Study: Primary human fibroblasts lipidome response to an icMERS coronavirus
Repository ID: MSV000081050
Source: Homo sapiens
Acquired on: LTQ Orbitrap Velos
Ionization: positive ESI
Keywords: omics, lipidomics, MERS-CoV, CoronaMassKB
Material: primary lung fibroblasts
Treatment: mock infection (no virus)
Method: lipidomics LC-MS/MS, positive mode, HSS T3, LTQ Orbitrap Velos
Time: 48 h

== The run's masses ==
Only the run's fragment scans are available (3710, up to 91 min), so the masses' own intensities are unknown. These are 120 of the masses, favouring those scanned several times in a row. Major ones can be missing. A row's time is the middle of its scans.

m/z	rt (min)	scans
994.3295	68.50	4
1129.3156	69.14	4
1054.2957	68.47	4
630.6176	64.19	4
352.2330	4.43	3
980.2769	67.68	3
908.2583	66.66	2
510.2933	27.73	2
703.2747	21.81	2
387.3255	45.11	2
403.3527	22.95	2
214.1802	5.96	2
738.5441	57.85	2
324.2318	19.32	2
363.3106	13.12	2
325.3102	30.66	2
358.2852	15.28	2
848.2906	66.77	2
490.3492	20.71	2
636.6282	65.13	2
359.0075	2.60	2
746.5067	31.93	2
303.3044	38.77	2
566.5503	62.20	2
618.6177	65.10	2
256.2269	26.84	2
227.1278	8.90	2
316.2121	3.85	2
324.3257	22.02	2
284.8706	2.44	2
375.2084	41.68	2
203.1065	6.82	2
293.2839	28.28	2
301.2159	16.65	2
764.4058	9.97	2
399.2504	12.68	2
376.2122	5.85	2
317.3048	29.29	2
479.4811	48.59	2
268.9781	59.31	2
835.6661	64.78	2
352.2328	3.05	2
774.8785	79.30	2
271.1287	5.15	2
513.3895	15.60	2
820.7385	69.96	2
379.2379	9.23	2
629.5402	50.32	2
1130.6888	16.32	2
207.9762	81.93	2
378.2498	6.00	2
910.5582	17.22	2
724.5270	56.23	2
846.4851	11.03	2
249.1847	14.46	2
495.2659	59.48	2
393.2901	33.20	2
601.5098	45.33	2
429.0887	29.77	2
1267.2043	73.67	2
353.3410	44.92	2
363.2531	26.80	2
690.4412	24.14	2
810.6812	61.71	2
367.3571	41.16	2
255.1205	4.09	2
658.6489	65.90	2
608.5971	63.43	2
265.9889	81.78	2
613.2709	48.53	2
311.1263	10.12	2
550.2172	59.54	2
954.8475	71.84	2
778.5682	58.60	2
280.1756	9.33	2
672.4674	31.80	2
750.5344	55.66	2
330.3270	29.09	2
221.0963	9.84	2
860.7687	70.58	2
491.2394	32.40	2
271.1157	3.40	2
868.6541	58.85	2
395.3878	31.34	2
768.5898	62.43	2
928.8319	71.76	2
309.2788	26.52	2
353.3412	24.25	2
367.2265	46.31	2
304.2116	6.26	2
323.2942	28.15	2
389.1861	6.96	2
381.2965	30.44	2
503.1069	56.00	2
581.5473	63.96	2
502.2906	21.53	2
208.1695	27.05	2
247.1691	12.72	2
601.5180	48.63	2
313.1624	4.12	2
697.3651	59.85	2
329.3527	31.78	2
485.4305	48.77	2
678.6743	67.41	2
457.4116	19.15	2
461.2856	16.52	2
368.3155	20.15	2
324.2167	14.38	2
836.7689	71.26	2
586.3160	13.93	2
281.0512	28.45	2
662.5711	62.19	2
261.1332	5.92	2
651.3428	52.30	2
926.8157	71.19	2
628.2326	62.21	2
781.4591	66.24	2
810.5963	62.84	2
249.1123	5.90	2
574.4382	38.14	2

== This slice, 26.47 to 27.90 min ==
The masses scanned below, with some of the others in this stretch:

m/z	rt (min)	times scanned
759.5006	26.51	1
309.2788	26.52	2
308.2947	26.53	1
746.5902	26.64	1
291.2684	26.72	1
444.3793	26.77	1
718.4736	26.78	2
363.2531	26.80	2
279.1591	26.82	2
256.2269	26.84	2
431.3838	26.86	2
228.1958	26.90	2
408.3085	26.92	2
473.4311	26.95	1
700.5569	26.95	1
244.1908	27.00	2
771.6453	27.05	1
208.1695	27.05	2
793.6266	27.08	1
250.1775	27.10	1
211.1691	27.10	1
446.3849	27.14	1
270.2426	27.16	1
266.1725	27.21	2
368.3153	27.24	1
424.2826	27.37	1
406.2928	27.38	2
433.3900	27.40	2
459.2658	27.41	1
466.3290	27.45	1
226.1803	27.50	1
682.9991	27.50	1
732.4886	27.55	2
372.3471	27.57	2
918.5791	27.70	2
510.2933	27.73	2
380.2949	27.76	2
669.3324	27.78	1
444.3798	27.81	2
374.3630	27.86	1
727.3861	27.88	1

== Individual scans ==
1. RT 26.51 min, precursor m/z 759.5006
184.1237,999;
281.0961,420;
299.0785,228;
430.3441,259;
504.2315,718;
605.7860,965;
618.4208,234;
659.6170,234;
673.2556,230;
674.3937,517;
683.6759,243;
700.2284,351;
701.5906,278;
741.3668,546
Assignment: Tentative composition C39H71N2O12+. Another ion of the same compound would help confirm this.

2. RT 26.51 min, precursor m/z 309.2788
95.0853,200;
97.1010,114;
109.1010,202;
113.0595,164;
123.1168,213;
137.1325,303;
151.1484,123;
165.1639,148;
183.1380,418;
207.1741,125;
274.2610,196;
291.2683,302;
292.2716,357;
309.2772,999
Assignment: Ion formula C20H37O2+; adduct and structure open.
Annotated peaks: 95.0853 C7H11+; 97.1010 C7H13+; 109.1010 C8H13+; 113.0595 C6H9O2+ (loss of C14H28); 123.1168 C9H15+ (loss of C11H22O2); 137.1325 C10H17+ (loss of C10H20O2); 151.1484 C11H19+ (loss of C9H18O2); 165.1639 C12H21+ (loss of C8H16O2); 183.1380 C11H19O2+ (loss of C9H18); 207.1741 C14H23O+ (loss of C6H14O); 291.2683 C20H35O+ (loss of H2O); 309.2772 precursor

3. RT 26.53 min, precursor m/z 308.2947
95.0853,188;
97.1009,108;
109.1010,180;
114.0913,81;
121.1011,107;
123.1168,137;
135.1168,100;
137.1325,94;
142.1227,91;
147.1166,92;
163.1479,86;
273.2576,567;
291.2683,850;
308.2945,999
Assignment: Probably FA 20:2 amide, C20H37NO, as [M+H]+.
Annotated peaks: 95.0853 C7H11+; 97.1009 C7H13+; 109.1010 C8H13+ (loss of C12H25NO); 114.0913 C6H12NO+ (loss of C14H26); 121.1011 C9H13+ (loss of C11H25NO); 123.1168 C9H15+ (loss of C11H23NO); 135.1168 C10H15+ (loss of C10H23NO); 137.1325 C10H17+ (loss of C10H21NO); 142.1227 C8H16NO+ (loss of C12H22); 147.1166 C11H15+; 163.1479 C12H19+ (loss of C8H19NO); 273.2576 C20H33+ (loss of H2O + NH3); 291.2683 C20H35O+ (loss of NH3); 308.2945 precursor

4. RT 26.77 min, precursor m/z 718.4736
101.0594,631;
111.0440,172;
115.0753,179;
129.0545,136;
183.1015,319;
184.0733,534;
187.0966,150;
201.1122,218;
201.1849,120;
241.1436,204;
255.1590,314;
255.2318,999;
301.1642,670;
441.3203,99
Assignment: Tentative formulas, best first: C37H68NO12+ 0.66. If right, neutral C37H64O12, [M+NH4]+. Assuming C37H68NO12+: peaks explained: 441.3203 C25H45O6+, 301.1642 C15H25O6+, 255.2318 C16H31O2+, 255.1590 C14H23O4+, 241.1436 C13H21O4+, 201.1849 C12H25O2+, 201.1122 C10H17O4+, 187.0966 C9H15O4+, 183.1015 C10H15O3+, 129.0545 C6H9O3+, 115.0753 C6H11O2+, 111.0440 C6H7O2+, 101.0594 C5H9O2+. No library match.

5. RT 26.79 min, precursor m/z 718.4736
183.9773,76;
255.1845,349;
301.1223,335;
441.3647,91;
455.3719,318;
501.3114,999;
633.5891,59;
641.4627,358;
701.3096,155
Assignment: Tentative composition C37H68NO12+. This scan alone may not settle the call.

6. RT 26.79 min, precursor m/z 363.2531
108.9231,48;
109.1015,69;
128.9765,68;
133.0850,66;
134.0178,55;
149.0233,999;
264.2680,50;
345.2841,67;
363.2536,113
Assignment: C22H35O4+; most likely C22H34O4 as [M+H]+. No structure assigned. This scan alone may not settle the call.
Annotated peaks: 109.1015 C8H13+; 149.0233 C8H5O3+; 363.2536 precursor

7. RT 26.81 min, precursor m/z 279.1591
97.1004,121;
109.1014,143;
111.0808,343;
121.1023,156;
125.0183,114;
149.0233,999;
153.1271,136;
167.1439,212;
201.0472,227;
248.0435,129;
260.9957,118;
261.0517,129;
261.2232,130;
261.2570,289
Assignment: C16H23O4+; most likely C16H22O4 as [M+H]+. No structure assigned. Class: Benzene and substituted derivatives.
Annotated peaks: 97.1004 C7H13+ (loss of C9H10O4); 109.1014 C8H13+ (loss of C8H10O4); 111.0808 C7H11O+ (loss of C9H12O3); 149.0233 C8H5O3+ (loss of C8H18O); 153.1271 C10H17O+ (loss of C6H6O3); 167.1439 C11H19O+ (loss of C5H4O3)

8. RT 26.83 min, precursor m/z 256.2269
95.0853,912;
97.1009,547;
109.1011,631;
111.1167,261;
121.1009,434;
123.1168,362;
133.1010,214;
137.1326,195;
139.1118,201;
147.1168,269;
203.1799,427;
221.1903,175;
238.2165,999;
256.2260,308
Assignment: Ion formula C15H30NO2+; adduct and structure open.
Annotated peaks: 95.0853 C7H11+ (loss of C8H19NO2); 97.1009 C7H13+ (loss of C8H17NO2); 109.1011 C8H13+ (loss of C7H17NO2); 111.1167 C8H15+ (loss of C7H15NO2); 121.1009 C9H13+; 123.1168 C9H15+ (loss of C6H15NO2); 133.1010 C10H13+; 137.1326 C10H17+ (loss of C5H13NO2); 139.1118 C9H15O+ (loss of C6H15NO); 203.1799 C15H23+ (loss of 2 H2O + NH3); 221.1903 C15H25O+ (loss of H2O + NH3); 238.2165 C15H28NO+ (loss of H2O); 256.2260 precursor

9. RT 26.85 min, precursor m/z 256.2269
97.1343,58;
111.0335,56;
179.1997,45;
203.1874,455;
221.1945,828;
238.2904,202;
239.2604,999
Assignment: Tentative composition C15H30NO2+. Some main peaks are unassigned, so the spectrum may be mixed.

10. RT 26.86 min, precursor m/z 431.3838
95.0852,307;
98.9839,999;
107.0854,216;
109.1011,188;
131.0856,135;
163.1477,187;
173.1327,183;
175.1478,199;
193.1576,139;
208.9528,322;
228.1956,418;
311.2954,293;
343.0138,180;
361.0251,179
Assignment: Low-mass fragments fit 173.1327 C13H17+, 163.1477 C12H19+, 131.0856 C10H11+, 109.1011 C8H13+, 107.0854 C8H11+, 95.0852 C7H11+. Formula: undetermined. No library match.

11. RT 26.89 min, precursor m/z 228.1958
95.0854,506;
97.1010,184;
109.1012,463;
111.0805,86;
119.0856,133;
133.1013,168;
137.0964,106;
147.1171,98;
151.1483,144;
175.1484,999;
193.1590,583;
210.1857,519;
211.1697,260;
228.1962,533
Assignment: Ion formula C13H26NO2+; adduct and structure open. Class: Fatty Acyls.
Annotated peaks: 95.0854 C7H11+ (loss of C6H15NO2); 97.1010 C7H13+ (loss of C6H13NO2); 109.1012 C8H13+ (loss of C5H13NO2); 111.0805 C7H11O+ (loss of C6H15NO); 119.0856 C9H11+; 133.1013 C10H13+; 147.1171 C11H15+; 151.1483 C11H19+ (loss of C2H7NO2); 175.1484 C13H19+ (loss of 2 H2O + NH3); 193.1590 C13H21O+ (loss of H2O + NH3); 210.1857 C13H24NO+ (loss of H2O); 211.1697 C13H23O2+ (loss of NH3); 228.1962 precursor

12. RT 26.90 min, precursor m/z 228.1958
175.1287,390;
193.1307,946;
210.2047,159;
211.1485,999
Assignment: Ion formula C13H26NO2+; adduct and structure open. This scan alone may not settle the call. Some main peaks are unassigned, so the spectrum may be mixed.

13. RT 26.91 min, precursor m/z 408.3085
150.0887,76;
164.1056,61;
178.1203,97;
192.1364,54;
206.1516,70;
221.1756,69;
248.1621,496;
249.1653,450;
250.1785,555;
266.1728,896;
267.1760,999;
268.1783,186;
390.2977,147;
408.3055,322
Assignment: Tentative composition C24H42NO4+. This scan alone may not settle the call.

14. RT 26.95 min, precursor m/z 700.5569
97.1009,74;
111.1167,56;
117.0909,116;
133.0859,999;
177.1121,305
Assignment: [M+NH4]+ of C36H74O11; a weak lead is CCCCCCCCCCCCCCCCOCCOCCOCCOCCOCCOCCOCCOCCOCCOCCO or something close to it.
Candidates for C36H74O11 [M+NH4]+, with the chance of each: CCCCCCCCCCCCCCCCOCCOCCOCCOCCOCCOCCOCCOCCOCCOCCO 31%; not listed 69%
Annotated peaks: 97.1009 C7H13+; 111.1167 C8H15+; 117.0909 C6H13O2+; 133.0859 C6H13O3+; 177.1121 C8H17O4+

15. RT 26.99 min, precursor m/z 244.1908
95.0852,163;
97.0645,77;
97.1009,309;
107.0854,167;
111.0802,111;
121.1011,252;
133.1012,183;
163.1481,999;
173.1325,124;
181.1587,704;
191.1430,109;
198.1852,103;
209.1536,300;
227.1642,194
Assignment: Ion formula C13H26NO3+; adduct and structure open.
Annotated peaks: 95.0852 C7H11+ (loss of C6H15NO3); 97.0645 C6H9O+ (loss of C7H17NO2); 97.1009 C7H13+ (loss of C6H13NO3); 107.0854 C8H11+; 111.0802 C7H11O+ (loss of C6H15NO2); 121.1011 C9H13+; 133.1012 C10H13+; 163.1481 C12H19+; 173.1325 C13H17+; 181.1587 C12H21O+ (loss of CH5NO2); 191.1430 C13H19O+ (loss of 2 H2O + NH3); 198.1852 C12H24NO+ (loss of CH2O2); 209.1536 C13H21O2+ (loss of H2O + NH3); 227.1642 C13H23O3+ (loss of NH3)

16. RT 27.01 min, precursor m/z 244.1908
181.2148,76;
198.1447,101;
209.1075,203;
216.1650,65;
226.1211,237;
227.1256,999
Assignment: Ion formula C13H26NO3+; adduct and structure open. This scan alone may not settle the call. Some main peaks are unassigned, so the spectrum may be mixed.

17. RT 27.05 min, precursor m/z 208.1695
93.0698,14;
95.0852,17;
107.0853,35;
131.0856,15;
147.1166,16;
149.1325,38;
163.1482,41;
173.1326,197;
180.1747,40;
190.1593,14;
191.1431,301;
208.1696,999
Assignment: Ion formula C13H22NO+; adduct and structure open.
Annotated peaks: 93.0698 C7H9+ (loss of C6H13NO); 95.0852 C7H11+ (loss of C6H11NO); 107.0853 C8H11+ (loss of C5H11NO); 131.0856 C10H11+; 147.1166 C11H15+ (loss of C2H7NO); 149.1325 C11H17+ (loss of C2H5NO); 163.1482 C12H19+ (loss of CH3NO); 173.1326 C13H17+ (loss of H2O + NH3); 180.1747 C12H22N+ (loss of CO); 190.1593 C13H20N+ (loss of H2O); 191.1431 C13H19O+ (loss of NH3); 208.1696 precursor

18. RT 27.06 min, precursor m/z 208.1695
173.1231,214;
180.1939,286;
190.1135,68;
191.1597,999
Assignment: Ion formula C13H22NO+; adduct and structure open. This scan alone may not settle the call. Some main peaks are unassigned, so the spectrum may be mixed.

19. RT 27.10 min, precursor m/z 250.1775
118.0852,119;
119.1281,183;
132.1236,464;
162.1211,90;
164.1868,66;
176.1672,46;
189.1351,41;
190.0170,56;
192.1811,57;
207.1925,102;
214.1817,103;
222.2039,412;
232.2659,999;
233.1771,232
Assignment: Ion formula C13H25NNaO2+; adduct and structure open. Another ion of the same compound would help confirm this.

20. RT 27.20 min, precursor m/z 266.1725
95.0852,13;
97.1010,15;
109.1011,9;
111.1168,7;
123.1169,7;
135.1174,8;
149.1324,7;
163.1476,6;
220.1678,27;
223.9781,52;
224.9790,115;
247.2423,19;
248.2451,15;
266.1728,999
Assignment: Tentative composition C13H25NNaO3+. Another ion of the same compound would help confirm this.

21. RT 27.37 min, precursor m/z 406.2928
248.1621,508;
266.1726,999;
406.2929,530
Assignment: Ion formula C22H41NNaO4+; adduct and structure open.
Annotated peaks: 248.1621 C13H23NNaO2+ (loss of C9H18O2); 266.1726 C13H25NNaO3+ (loss of C9H16O); 406.2929 precursor

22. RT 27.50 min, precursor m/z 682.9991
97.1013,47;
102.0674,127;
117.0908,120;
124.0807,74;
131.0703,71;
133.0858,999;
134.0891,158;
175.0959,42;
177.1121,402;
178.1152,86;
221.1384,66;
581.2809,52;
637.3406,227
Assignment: Low-mass fragments fit 133.0858 C6H13O3+, 131.0703 C6H11O3+, 117.0908 C6H13O2+. Formula: undetermined. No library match.

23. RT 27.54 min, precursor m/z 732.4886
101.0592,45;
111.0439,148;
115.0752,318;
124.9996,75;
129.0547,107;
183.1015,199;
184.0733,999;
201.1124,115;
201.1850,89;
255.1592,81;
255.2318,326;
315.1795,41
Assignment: Low-mass fragments fit 129.0547 C6H9O3+, 115.0752 C6H11O2+, 111.0439 C6H7O2+. Formula: undetermined. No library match.

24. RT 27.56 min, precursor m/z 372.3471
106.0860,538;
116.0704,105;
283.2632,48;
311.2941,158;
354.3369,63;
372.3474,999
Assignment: [M+H]+ of C22H45NO3; a weak lead is N,N-bis(2-hydroxyethyl)octadecanamide, CCCCCCCCCCCCCCCCCC(=O)N(CCO)CCO or something close to it. Class: Fatty Acyls.
Candidates for C22H45NO3 [M+H]+, with the chance of each: N,N-bis(2-hydroxyethyl)octadecanamide, CCCCCCCCCCCCCCCCCC(=O)N(CCO)CCO 40%; not listed 60%
Annotated peaks: 106.0860 C4H12NO2+; 116.0704 C5H10NO2+; 283.2632 C18H35O2+ (loss of C4H11NO); 311.2941 C20H39O2+ (loss of C2H7NO); 354.3369 C22H44NO2+ (loss of H2O); 372.3474 precursor

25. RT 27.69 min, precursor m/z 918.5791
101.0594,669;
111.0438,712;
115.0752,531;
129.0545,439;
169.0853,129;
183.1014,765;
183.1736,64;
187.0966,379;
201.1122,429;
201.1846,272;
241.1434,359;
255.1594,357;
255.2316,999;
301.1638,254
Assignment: Low-mass fragments fit 129.0545 C6H9O3+, 115.0752 C6H11O2+, 111.0438 C6H7O2+, 101.0594 C5H9O2+. Formula: undetermined. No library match.

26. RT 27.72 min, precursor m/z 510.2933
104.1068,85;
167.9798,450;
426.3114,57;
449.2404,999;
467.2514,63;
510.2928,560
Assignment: Low-mass fragments fit 104.1068 C5H14NO+. Tentative formulas, best first: C27H41N3NaO5+ 0.10. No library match.

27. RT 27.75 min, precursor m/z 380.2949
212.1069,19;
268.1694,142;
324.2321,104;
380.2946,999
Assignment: C26H38NO+; most likely C26H37NO as [M+H]+. No structure assigned.
Candidates for C26H37NO [M+H]+, with the chance of each: 2-phenyl-N-(2,4,6-tritert-butylphenyl)acetamide, CC(C)(C)c1cc(C(C)(C)C)c(NC(=O)Cc2ccccc2)c(C(C)(C)C)c1 22%; Cc1ccc(C(=O)Nc2c(C(C)(C)C)cc(C(C)(C)C)cc2C(C)(C)C)cc1 (in silico) 4%; not listed 74%
Annotated peaks: 212.1069 C14H14NO+ (loss of C12H24); 268.1694 C18H22NO+ (loss of C8H16); 324.2321 C22H30NO+ (loss of C4H8); 380.2946 precursor

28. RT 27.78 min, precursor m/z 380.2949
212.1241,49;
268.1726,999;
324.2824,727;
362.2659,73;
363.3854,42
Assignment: Ion formula C26H38NO+; adduct and structure open. This scan alone may not settle the call.

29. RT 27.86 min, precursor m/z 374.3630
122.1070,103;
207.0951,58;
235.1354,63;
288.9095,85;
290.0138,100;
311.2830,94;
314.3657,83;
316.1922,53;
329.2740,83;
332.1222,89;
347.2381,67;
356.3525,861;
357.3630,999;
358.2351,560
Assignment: Tentative composition C22H48NO3+.

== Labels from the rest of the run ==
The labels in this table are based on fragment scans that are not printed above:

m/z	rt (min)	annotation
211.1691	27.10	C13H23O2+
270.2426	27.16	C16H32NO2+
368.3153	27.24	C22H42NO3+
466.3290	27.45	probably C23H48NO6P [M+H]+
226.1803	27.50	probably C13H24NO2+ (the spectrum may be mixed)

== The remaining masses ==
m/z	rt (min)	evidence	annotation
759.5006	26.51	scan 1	tentatively C39H71N2O12+
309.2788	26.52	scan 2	C20H37O2+
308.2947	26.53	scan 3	likely FA 20:2 amide, C20H37NO [M+H]+
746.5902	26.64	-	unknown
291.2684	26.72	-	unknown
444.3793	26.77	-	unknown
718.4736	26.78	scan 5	tentatively C37H68NO12+
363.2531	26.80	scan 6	probably C22H34O4 [M+H]+
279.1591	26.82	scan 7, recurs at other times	probably C16H22O4 [M+H]+ (perhaps background, or a peak's tail)
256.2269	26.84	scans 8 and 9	C15H30NO2+
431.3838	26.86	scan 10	unknown
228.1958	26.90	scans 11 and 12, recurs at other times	C13H26NO2+ (perhaps background, or a peak's tail)
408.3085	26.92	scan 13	tentatively C24H42NO4+
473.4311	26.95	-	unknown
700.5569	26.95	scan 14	tentatively CCCCCCCCCCCCCCCCOCCOCCOCCOCCOCCOCCOCCOCCOCCOCCO or an isomer, C36H74O11 [M+NH4]+, usually a lab contaminant
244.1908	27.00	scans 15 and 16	C13H26NO3+
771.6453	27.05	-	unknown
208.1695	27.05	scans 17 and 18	C13H22NO+
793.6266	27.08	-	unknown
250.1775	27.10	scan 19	probably C13H25NNaO2+
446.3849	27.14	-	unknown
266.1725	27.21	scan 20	tentatively C13H25NNaO3+
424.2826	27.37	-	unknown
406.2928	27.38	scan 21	C22H41NNaO4+
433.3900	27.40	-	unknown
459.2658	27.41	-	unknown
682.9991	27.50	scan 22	unknown
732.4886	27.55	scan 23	unknown
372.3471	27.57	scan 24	tentatively N,N-bis(2-hydroxyethyl)octadecanamide or an isomer, C22H45NO3 [M+H]+, usually a lab contaminant
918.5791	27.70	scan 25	unknown
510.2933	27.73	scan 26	unknown
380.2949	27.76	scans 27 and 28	probably C26H37NO [M+H]+
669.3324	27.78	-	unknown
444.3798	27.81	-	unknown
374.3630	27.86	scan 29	tentatively C22H48NO3+
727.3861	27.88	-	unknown